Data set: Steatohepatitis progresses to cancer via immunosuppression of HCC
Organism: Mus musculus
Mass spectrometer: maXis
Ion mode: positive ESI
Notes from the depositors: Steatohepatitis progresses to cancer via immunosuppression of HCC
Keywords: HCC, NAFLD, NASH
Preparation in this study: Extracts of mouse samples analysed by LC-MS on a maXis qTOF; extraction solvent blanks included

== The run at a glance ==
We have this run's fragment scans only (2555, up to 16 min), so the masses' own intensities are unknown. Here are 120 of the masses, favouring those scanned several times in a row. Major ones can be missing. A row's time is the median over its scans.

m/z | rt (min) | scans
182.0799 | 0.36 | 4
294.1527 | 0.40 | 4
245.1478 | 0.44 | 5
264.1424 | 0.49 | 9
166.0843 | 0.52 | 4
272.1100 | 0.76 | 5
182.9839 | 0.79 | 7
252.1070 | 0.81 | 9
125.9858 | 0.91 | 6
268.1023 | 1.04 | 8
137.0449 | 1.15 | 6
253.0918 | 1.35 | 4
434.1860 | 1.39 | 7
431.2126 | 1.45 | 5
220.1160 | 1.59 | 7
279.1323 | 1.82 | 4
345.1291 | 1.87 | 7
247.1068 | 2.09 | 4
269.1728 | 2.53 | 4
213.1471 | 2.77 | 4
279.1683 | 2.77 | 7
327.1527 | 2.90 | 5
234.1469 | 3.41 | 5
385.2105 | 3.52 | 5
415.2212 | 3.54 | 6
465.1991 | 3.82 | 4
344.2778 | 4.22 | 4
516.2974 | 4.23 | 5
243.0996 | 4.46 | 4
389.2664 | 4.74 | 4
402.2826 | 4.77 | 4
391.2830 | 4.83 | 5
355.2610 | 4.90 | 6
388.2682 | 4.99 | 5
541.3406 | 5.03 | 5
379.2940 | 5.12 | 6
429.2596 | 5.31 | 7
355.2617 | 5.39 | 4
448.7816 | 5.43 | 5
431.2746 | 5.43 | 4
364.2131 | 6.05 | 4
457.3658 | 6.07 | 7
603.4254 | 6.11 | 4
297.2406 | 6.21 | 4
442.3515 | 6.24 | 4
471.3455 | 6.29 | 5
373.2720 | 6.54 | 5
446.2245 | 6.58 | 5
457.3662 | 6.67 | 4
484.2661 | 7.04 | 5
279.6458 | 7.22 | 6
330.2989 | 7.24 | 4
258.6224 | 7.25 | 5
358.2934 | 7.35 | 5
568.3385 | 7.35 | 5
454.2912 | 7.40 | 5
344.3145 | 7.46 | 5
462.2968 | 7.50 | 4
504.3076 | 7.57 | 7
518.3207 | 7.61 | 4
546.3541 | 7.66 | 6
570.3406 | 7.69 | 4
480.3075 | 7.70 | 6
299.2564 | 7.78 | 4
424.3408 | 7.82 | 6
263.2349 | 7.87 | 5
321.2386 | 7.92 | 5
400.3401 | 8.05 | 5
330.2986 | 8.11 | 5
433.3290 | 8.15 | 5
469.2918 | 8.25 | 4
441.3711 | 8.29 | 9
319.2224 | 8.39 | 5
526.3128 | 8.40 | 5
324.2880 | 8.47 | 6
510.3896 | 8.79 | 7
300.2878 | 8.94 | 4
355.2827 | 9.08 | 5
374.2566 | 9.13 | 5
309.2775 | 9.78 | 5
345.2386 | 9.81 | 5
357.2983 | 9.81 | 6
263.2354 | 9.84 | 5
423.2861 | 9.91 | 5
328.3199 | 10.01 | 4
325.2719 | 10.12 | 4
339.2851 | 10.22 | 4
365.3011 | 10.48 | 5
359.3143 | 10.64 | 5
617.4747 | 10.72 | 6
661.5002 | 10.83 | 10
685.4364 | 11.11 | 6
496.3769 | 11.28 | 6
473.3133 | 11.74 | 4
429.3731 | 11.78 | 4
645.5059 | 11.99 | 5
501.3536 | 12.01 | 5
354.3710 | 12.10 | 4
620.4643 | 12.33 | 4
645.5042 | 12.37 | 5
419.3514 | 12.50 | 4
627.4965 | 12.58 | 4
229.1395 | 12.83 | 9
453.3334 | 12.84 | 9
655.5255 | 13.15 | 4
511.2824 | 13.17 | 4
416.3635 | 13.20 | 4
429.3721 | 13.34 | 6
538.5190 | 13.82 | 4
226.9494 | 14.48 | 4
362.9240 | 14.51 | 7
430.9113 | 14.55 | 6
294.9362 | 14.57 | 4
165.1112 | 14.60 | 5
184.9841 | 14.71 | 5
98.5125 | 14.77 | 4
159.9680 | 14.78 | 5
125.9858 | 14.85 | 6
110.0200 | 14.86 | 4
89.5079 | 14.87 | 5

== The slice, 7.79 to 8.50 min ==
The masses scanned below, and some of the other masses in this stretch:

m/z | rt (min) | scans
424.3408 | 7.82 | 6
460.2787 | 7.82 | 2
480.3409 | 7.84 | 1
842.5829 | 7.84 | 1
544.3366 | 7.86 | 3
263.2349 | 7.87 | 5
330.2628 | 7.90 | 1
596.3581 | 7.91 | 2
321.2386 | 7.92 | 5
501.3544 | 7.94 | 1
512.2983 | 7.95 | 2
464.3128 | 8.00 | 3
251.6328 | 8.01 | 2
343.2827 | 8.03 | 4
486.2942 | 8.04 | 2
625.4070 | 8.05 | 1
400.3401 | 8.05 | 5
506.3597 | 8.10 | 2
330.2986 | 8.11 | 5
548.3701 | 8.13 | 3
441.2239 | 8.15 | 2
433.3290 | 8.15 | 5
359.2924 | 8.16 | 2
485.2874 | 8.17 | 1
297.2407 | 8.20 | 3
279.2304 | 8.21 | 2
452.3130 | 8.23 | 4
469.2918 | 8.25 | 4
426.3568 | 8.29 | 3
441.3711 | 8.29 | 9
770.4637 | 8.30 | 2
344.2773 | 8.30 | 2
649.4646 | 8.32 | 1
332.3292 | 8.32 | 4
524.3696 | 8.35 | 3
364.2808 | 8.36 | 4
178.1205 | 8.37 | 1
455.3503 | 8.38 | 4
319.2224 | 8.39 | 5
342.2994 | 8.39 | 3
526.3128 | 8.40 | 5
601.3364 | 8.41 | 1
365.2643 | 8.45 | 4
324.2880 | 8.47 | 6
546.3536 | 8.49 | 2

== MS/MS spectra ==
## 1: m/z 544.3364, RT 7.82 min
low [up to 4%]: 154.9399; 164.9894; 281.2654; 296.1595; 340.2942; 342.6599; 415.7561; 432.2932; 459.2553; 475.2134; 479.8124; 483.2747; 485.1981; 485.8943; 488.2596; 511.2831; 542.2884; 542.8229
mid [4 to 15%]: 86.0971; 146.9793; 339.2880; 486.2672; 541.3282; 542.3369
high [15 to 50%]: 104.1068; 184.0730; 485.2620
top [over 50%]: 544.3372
Ion formula C26H52NNaO7P+; adduct and structure open.
Peak formulas, by exact mass: m/z 86.0971 C5H12N+; m/z 104.1068 C5H14NO+; m/z 485.2620 C23H43NaO7P+ loss of C3H9N; m/z 544.3372 C26H52NNaO7P+ precursor

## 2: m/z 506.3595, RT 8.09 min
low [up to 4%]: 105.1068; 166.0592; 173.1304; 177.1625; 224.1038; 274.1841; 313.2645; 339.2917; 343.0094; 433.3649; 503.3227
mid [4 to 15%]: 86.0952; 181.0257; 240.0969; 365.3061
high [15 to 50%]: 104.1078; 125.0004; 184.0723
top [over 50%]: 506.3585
[M+H]+ of LPC O-18:2, C26H52NO6P.
Peak formulas, by exact mass: m/z 86.0952 C5H12N+; m/z 104.1078 C5H14NO+; m/z 125.0004 C2H6O4P+; m/z 177.1625 C13H21+; m/z 184.0723 C5H15NO4P+; m/z 240.0969 C8H19NO5P+; m/z 365.3061 C23H41O3+; m/z 506.3585 C26H53NO6P+ precursor

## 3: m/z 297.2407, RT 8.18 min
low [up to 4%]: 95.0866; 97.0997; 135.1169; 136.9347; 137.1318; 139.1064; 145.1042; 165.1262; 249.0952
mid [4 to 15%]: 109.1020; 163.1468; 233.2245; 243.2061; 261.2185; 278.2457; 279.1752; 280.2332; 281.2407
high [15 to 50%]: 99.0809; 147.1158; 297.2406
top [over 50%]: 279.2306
C18H33O3+; most likely C18H32O3 as [M+H]+. No structure assigned.
Peak formulas, by exact mass: m/z 99.0809 C6H11O+; m/z 109.1020 C8H13+; m/z 147.1158 C11H15+; m/z 163.1468 C12H19+; m/z 233.2245 C17H29+ loss of CH2O2 + H2O; m/z 261.2185 C18H29O+ loss of 2 H2O; m/z 279.2306 C18H31O2+ loss of H2O; m/z 297.2406 C18H33O3+ precursor

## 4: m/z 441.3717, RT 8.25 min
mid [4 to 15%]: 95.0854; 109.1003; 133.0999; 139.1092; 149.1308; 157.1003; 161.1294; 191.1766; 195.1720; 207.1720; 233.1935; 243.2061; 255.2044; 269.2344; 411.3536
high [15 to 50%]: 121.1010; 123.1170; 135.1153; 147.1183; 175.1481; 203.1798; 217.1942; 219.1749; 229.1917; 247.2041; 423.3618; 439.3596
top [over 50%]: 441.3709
Ion formula C30H49O2+; adduct and structure open.
Peak formulas, by exact mass: m/z 95.0854 C7H11+; m/z 109.1003 C8H13+; m/z 121.1010 C9H13+; m/z 123.1170 C9H15+; m/z 133.0999 C10H13+; m/z 135.1153 C10H15+; m/z 149.1308 C11H17+; m/z 157.1003 C12H13+; m/z 175.1481 C13H19+; m/z 191.1766 C14H23+; m/z 195.1720 C13H23O+; m/z 203.1798 C15H23+; m/z 207.1720 C14H23O+; m/z 217.1942 C16H25+; m/z 219.1749 C15H23O+; m/z 229.1917 C17H25+; m/z 247.2041 C17H27O+; m/z 423.3618 C30H47O+ loss of H2O; m/z 441.3709 C30H49O2+ precursor

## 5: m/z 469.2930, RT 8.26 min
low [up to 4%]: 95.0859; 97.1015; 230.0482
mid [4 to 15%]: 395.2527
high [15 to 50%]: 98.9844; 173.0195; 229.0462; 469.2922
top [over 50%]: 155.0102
[M+H]+ of LPG O-16:1, C22H45O8P.
Peak formulas, by exact mass: m/z 98.9844 H4O4P+; m/z 155.0102 C3H8O5P+; m/z 173.0195 C3H10O6P+; m/z 395.2527 C19H40O6P+ loss of C3H6O2; m/z 469.2922 C22H46O8P+ precursor

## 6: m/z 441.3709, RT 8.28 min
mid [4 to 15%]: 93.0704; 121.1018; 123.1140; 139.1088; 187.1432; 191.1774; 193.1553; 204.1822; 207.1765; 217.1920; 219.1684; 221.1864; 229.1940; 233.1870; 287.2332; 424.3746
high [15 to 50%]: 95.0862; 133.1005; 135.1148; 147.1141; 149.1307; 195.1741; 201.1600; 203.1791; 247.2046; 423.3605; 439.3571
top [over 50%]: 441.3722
Ion formula C30H49O2+; adduct and structure open.
Peak formulas, by exact mass: m/z 93.0704 C7H9+; m/z 95.0862 C7H11+; m/z 121.1018 C9H13+; m/z 133.1005 C10H13+; m/z 135.1148 C10H15+; m/z 149.1307 C11H17+; m/z 191.1774 C14H23+; m/z 195.1741 C13H23O+; m/z 203.1791 C15H23+; m/z 217.1920 C16H25+; m/z 229.1940 C17H25+; m/z 233.1870 C16H25O+; m/z 247.2046 C17H27O+; m/z 287.2332 C20H31O+; m/z 423.3605 C30H47O+ loss of H2O; m/z 441.3722 C30H49O2+ precursor

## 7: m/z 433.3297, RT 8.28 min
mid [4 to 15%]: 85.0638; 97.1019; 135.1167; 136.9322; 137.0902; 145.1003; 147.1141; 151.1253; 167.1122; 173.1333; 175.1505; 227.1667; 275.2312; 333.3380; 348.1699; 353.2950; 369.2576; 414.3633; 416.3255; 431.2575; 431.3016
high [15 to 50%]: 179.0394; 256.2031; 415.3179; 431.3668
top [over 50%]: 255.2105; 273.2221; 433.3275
Ion formula C27H45O4+; adduct and structure open.
Chance of each structure for C27H44O4 [M+H]+: CC1COC(C2(O)OC3CC4C5CCC6CC(O)CCC6(C)C5CCC4(C)C3C2C)C1, p=19%; CC1COC2(OC3CC4C5CCC6CC(O)CCC6(C)C5CCC4(C)C3C2C)C(O)C1, p=9%; CC1COC2(OC3CC4C5CCC6CC(O)CCC6(C)C5CCC4(C)C3C2C)C1CO, p=8%; Barbourgenin, CC1C2C(CC3C4CCC5CC(O)CCC5(C)C4CCC32C)OC12CCC(CO)CO2, p=5%; other, p=59%
Peak formulas, by exact mass: m/z 85.0638 C5H9O+; m/z 97.1019 C7H13+; m/z 135.1167 C10H15+; m/z 145.1003 C11H13+; m/z 255.2105 C19H27+; m/z 273.2221 C19H29O+; m/z 415.3179 C27H43O3+ loss of H2O; m/z 433.3275 C27H45O4+ precursor

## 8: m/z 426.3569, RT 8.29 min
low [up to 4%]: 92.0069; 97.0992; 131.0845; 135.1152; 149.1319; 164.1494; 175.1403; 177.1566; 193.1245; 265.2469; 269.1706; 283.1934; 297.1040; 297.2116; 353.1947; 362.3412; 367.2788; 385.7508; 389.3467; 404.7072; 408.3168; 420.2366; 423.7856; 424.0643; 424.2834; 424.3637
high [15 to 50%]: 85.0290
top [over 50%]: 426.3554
Ion formula C25H48NO4+; adduct and structure open.
Peak formulas, by exact mass: m/z 85.0290 C4H5O2+; m/z 97.0992 C7H13+; m/z 131.0845 C10H11+; m/z 135.1152 C10H15+; m/z 149.1319 C11H17+; m/z 362.3412 C24H44NO+ loss of CH2O2 + H2O; m/z 367.2788 C22H39O4+ loss of C3H9N; m/z 426.3554 C25H48NO4+ precursor

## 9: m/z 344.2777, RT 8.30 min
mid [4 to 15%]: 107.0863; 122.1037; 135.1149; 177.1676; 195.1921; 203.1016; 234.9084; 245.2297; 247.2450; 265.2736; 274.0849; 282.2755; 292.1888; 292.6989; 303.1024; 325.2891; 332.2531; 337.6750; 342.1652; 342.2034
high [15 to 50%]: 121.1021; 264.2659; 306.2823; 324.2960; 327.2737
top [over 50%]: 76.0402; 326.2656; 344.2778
Ion formula C19H38NO4+; adduct and structure open.
Peak formulas, by exact mass: m/z 76.0402 C2H6NO2+; m/z 107.0863 C8H11+; m/z 135.1149 C10H15+; m/z 264.2659 C18H34N+ loss of CH4O4; m/z 282.2755 C18H36NO+ loss of CH2O3; m/z 326.2656 C19H36NO3+ loss of H2O; m/z 344.2778 C19H38NO4+ precursor

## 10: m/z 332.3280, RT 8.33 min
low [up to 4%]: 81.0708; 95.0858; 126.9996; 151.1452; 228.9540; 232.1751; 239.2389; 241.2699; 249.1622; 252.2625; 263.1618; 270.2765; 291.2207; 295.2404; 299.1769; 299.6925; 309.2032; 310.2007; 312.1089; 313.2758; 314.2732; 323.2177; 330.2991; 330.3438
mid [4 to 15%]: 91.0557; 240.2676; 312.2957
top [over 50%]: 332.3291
Tentatively Benzyl-dimethyl-tetradecylammonium, CCCCCCCCCCCCCC[N+](C)(C)Cc1ccccc1 or a related isomer (C23H42N, [M]+).

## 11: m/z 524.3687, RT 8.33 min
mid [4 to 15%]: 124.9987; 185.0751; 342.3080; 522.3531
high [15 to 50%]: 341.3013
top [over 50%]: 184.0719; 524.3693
Ion formula C26H55NO7P+; adduct and structure open.
Peak formulas, by exact mass: m/z 124.9987 C2H6O4P+; m/z 184.0719 C5H15NO4P+; m/z 341.3013 C21H41O3+; m/z 524.3693 C26H55NO7P+ precursor

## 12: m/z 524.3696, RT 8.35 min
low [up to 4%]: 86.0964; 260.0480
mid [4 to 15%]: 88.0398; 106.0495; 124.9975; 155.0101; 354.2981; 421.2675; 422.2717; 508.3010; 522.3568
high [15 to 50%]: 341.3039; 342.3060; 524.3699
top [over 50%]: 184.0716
Ion formula C26H55NO7P+; adduct and structure open.
Peak formulas, by exact mass: m/z 88.0398 C3H6NO2+; m/z 106.0495 C3H8NO3+; m/z 155.0101 C3H8O5P+; m/z 184.0716 C5H15NO4P+; m/z 341.3039 C21H41O3+; m/z 354.2981 C21H40NO3+; m/z 421.2675 C21H42O6P+; m/z 524.3699 C26H55NO7P+ precursor

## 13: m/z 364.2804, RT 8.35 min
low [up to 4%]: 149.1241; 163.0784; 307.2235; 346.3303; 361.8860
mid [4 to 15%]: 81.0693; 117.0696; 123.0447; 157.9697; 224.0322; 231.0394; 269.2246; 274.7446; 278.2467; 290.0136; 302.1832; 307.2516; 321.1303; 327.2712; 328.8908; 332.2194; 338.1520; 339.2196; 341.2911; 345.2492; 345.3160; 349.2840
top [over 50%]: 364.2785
Ion formula C20H39NNaO3+; adduct and structure open. Another ion of the same compound would help confirm this.

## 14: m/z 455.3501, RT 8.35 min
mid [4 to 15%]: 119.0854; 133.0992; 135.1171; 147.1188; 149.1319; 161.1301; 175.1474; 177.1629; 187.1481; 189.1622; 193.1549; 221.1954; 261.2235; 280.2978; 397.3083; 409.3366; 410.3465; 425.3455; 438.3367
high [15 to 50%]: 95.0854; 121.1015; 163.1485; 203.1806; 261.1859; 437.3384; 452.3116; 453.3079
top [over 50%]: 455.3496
Ion formula C30H47O3+; adduct and structure open.
Peak formulas, by exact mass: m/z 95.0854 C7H11+; m/z 119.0854 C9H11+; m/z 121.1015 C9H13+; m/z 133.0992 C10H13+; m/z 135.1171 C10H15+; m/z 149.1319 C11H17+; m/z 161.1301 C12H17+; m/z 163.1485 C12H19+; m/z 175.1474 C13H19+; m/z 177.1629 C13H21+; m/z 187.1481 C14H19+; m/z 189.1622 C14H21+; m/z 397.3083 C27H41O2+ loss of C3H6O; m/z 437.3384 C30H45O2+ loss of H2O; m/z 455.3496 C30H47O3+ precursor

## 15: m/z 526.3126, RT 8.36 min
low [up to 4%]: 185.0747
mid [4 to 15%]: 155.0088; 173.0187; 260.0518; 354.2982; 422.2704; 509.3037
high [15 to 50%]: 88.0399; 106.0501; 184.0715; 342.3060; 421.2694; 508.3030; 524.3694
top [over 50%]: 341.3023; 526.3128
Likely the lipid LPS 18:0 (C24H48NO9P, [M+H]+).
Peak formulas, by exact mass: m/z 88.0399 C3H6NO2+; m/z 106.0501 C3H8NO3+; m/z 155.0088 C3H8O5P+; m/z 173.0187 C3H10O6P+; m/z 184.0715 C5H15NO4P+; m/z 341.3023 C21H41O3+; m/z 354.2982 C21H40NO3+; m/z 421.2694 C21H42O6P+; m/z 508.3030 C24H47NO8P+ loss of H2O; m/z 526.3128 C24H49NO9P+ precursor

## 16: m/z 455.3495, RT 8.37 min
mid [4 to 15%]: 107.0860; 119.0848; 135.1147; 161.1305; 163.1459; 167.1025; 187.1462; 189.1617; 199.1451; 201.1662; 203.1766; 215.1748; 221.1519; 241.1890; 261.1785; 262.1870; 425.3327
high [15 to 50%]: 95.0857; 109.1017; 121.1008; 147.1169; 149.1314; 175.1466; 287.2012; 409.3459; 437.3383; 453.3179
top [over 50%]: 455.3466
Ion formula C30H47O3+; adduct and structure open.
Chance of each structure: Hederagenin, CC1(C)CCC2(C(=O)O)CCC3(C)C(=CCC4C5(C)CCC(O)C(C)(CO)C5CCC43C)C2C1 as [M+H-H2O]+, p=46%; Betulonic acid, C=C(C)C1CCC2(C(=O)O)CCC3(C)C(CCC4C5(C)CCC(=O)C(C)(C)C5CCC43C)C12 as [M+H]+, p=6%; Maslinic acid, CC1(C)CCC2(C(=O)O)CCC3(C)C(=CCC4C5(C)CC(O)C(O)C(C)(C)C5CCC43C)C2C1 as [M+H-H2O]+, p=5%; azukisapogenol, CC1(C(=O)O)CCC2(C)CCC3(C)C(=CCC4C5(C)CCC(O)C(C)(CO)C5CCC43C)C2C1 as [M+H-H2O]+, p=4%; other, p=39%
Peak formulas, by exact mass: m/z 95.0857 C7H11+; m/z 107.0860 C8H11+; m/z 109.1017 C8H13+; m/z 119.0848 C9H11+; m/z 121.1008 C9H13+; m/z 135.1147 C10H15+; m/z 147.1169 C11H15+; m/z 149.1314 C11H17+; m/z 161.1305 C12H17+; m/z 163.1459 C12H19+; m/z 175.1466 C13H19+; m/z 187.1462 C14H19+; m/z 189.1617 C14H21+; m/z 203.1766 C15H23+; m/z 221.1519 C14H21O2+; m/z 287.2012 C19H27O2+; m/z 409.3459 C29H45O+ loss of CH2O2; m/z 437.3383 C30H45O2+ loss of H2O; m/z 455.3466 C30H47O3+ precursor

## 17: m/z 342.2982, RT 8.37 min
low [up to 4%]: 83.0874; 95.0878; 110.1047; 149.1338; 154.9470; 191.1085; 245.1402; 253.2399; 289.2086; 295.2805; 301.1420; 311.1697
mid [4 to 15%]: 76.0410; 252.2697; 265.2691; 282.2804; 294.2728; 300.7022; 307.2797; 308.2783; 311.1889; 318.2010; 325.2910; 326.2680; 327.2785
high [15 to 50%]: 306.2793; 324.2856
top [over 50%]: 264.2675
A weak lead: Cer 20:1;O2, C20H39NO3, [M+H]+. This scan alone may not settle the call.
Peak formulas, by exact mass: m/z 264.2675 C18H34N+ loss of C2H6O3; m/z 306.2793 C20H36NO+ loss of 2 H2O; m/z 324.2856 C20H38NO2+ loss of H2O; m/z 326.2680 C19H36NO3+ loss of CH4

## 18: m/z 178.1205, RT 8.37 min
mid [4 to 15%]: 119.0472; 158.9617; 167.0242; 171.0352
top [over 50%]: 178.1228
Ion formula C11H16NO+; adduct and structure open. This scan alone may not settle the call.

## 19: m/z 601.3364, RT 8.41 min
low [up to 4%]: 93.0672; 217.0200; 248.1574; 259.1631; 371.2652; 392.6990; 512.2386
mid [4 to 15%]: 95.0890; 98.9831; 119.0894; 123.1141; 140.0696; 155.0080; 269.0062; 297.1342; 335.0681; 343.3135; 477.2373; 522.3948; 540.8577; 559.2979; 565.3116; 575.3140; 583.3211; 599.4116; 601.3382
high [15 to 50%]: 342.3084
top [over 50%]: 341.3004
A weak lead: LPI 18:0, C27H53O12P, [M+H]+.
Peak formulas, by exact mass: m/z 98.9831 H4O4P+; m/z 297.1342 C15H21O6+; m/z 341.3004 C21H41O3+; m/z 565.3116 C27H50O10P+ loss of 2 H2O; m/z 575.3140 C25H52O12P+ loss of C2H2; m/z 583.3211 C27H52O11P+ loss of H2O; m/z 601.3382 C27H54O12P+ precursor

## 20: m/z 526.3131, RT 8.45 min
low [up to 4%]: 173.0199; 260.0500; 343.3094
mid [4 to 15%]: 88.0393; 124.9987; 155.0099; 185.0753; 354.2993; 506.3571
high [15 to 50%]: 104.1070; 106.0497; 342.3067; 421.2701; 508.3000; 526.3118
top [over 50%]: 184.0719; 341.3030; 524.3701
Ion formula C24H49NO9P+; adduct and structure open.
Peak formulas, by exact mass: m/z 88.0393 C3H6NO2+; m/z 104.1070 C5H14NO+; m/z 106.0497 C3H8NO3+; m/z 124.9987 C2H6O4P+; m/z 155.0099 C3H8O5P+; m/z 184.0719 C5H15NO4P+; m/z 341.3030 C21H41O3+; m/z 354.2993 C21H40NO3+; m/z 421.2701 C21H42O6P+; m/z 508.3000 C24H47NO8P+ loss of H2O; m/z 526.3118 C24H49NO9P+ precursor

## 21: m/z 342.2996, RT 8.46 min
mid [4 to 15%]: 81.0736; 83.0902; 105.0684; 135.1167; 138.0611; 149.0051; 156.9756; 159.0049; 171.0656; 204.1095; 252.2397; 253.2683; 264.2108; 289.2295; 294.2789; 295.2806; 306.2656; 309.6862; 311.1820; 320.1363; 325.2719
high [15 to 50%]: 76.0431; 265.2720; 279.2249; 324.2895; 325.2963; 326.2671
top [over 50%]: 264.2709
Tentative composition C20H40NO3+.

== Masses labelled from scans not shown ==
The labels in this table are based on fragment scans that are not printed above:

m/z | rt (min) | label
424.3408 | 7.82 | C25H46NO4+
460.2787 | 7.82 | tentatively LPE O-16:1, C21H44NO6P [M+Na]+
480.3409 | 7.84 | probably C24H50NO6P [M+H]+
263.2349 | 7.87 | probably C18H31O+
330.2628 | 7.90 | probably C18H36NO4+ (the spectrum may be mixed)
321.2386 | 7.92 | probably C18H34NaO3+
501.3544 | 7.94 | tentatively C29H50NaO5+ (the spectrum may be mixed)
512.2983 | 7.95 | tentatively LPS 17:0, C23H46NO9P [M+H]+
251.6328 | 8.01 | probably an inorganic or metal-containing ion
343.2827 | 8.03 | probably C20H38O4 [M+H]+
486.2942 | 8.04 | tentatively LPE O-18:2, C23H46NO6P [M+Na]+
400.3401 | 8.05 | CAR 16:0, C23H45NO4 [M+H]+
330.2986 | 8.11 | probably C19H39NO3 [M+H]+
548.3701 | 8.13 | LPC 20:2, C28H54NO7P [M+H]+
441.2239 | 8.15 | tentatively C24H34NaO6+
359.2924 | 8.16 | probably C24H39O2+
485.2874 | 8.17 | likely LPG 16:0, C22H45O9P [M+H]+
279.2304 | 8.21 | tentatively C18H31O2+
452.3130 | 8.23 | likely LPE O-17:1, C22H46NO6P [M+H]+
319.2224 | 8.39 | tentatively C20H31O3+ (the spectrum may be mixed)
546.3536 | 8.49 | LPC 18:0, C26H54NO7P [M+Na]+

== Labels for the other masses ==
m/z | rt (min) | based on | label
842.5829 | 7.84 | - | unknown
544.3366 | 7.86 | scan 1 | C26H52NNaO7P+
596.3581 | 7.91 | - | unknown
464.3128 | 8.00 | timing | probably [M+H]+ of the molecule that gives 486.2942 (tentatively LPE O-18:2)
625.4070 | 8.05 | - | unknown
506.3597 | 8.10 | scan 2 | LPC O-18:2, C26H52NO6P [M+H]+
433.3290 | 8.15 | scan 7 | C27H45O4+
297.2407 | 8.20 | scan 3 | probably C18H32O3 [M+H]+
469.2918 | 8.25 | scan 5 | LPG O-16:1, C22H45O8P [M+H]+
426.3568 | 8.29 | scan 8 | C25H48NO4+
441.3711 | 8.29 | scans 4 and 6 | C30H49O2+
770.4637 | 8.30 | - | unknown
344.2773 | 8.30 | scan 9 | C19H38NO4+
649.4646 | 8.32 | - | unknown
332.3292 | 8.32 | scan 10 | tentatively Benzyl-dimethyl-tetradecylammonium or an isomer, C23H42N [M]+, usually a lab contaminant
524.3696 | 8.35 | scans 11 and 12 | C26H55NO7P+
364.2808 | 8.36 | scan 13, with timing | probably [M+Na]+ of the molecule that gives 342.2994 (tentatively Cer 20:1;O2)
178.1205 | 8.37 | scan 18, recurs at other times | probably C11H16NO+ (perhaps background, or a peak's tail)
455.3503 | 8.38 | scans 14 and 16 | C30H47O3+
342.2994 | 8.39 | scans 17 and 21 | tentatively Cer 20:1;O2, C20H39NO3 [M+H]+
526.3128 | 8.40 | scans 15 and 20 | likely LPS 18:0, C24H48NO9P [M+H]+
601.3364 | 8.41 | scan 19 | tentatively LPI 18:0, C27H53O12P [M+H]+
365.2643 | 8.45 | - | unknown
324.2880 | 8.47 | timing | probably [M+H-H2O]+ of the molecule that gives 342.2994 (tentatively Cer 20:1;O2)

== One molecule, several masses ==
- At 8.04 min, 2 masses probably come from one molecule, tentatively LPE O-18:2 (C23H46NO6P): 486.2942 [M+Na]+ and 464.3128 [M+H]+.
- At 8.39 min, 3 masses probably come from one molecule, tentatively Cer 20:1;O2 (C20H39NO3): 342.2994 [M+H]+, 364.2808 [M+Na]+ and 324.2880 [M+H-H2O]+.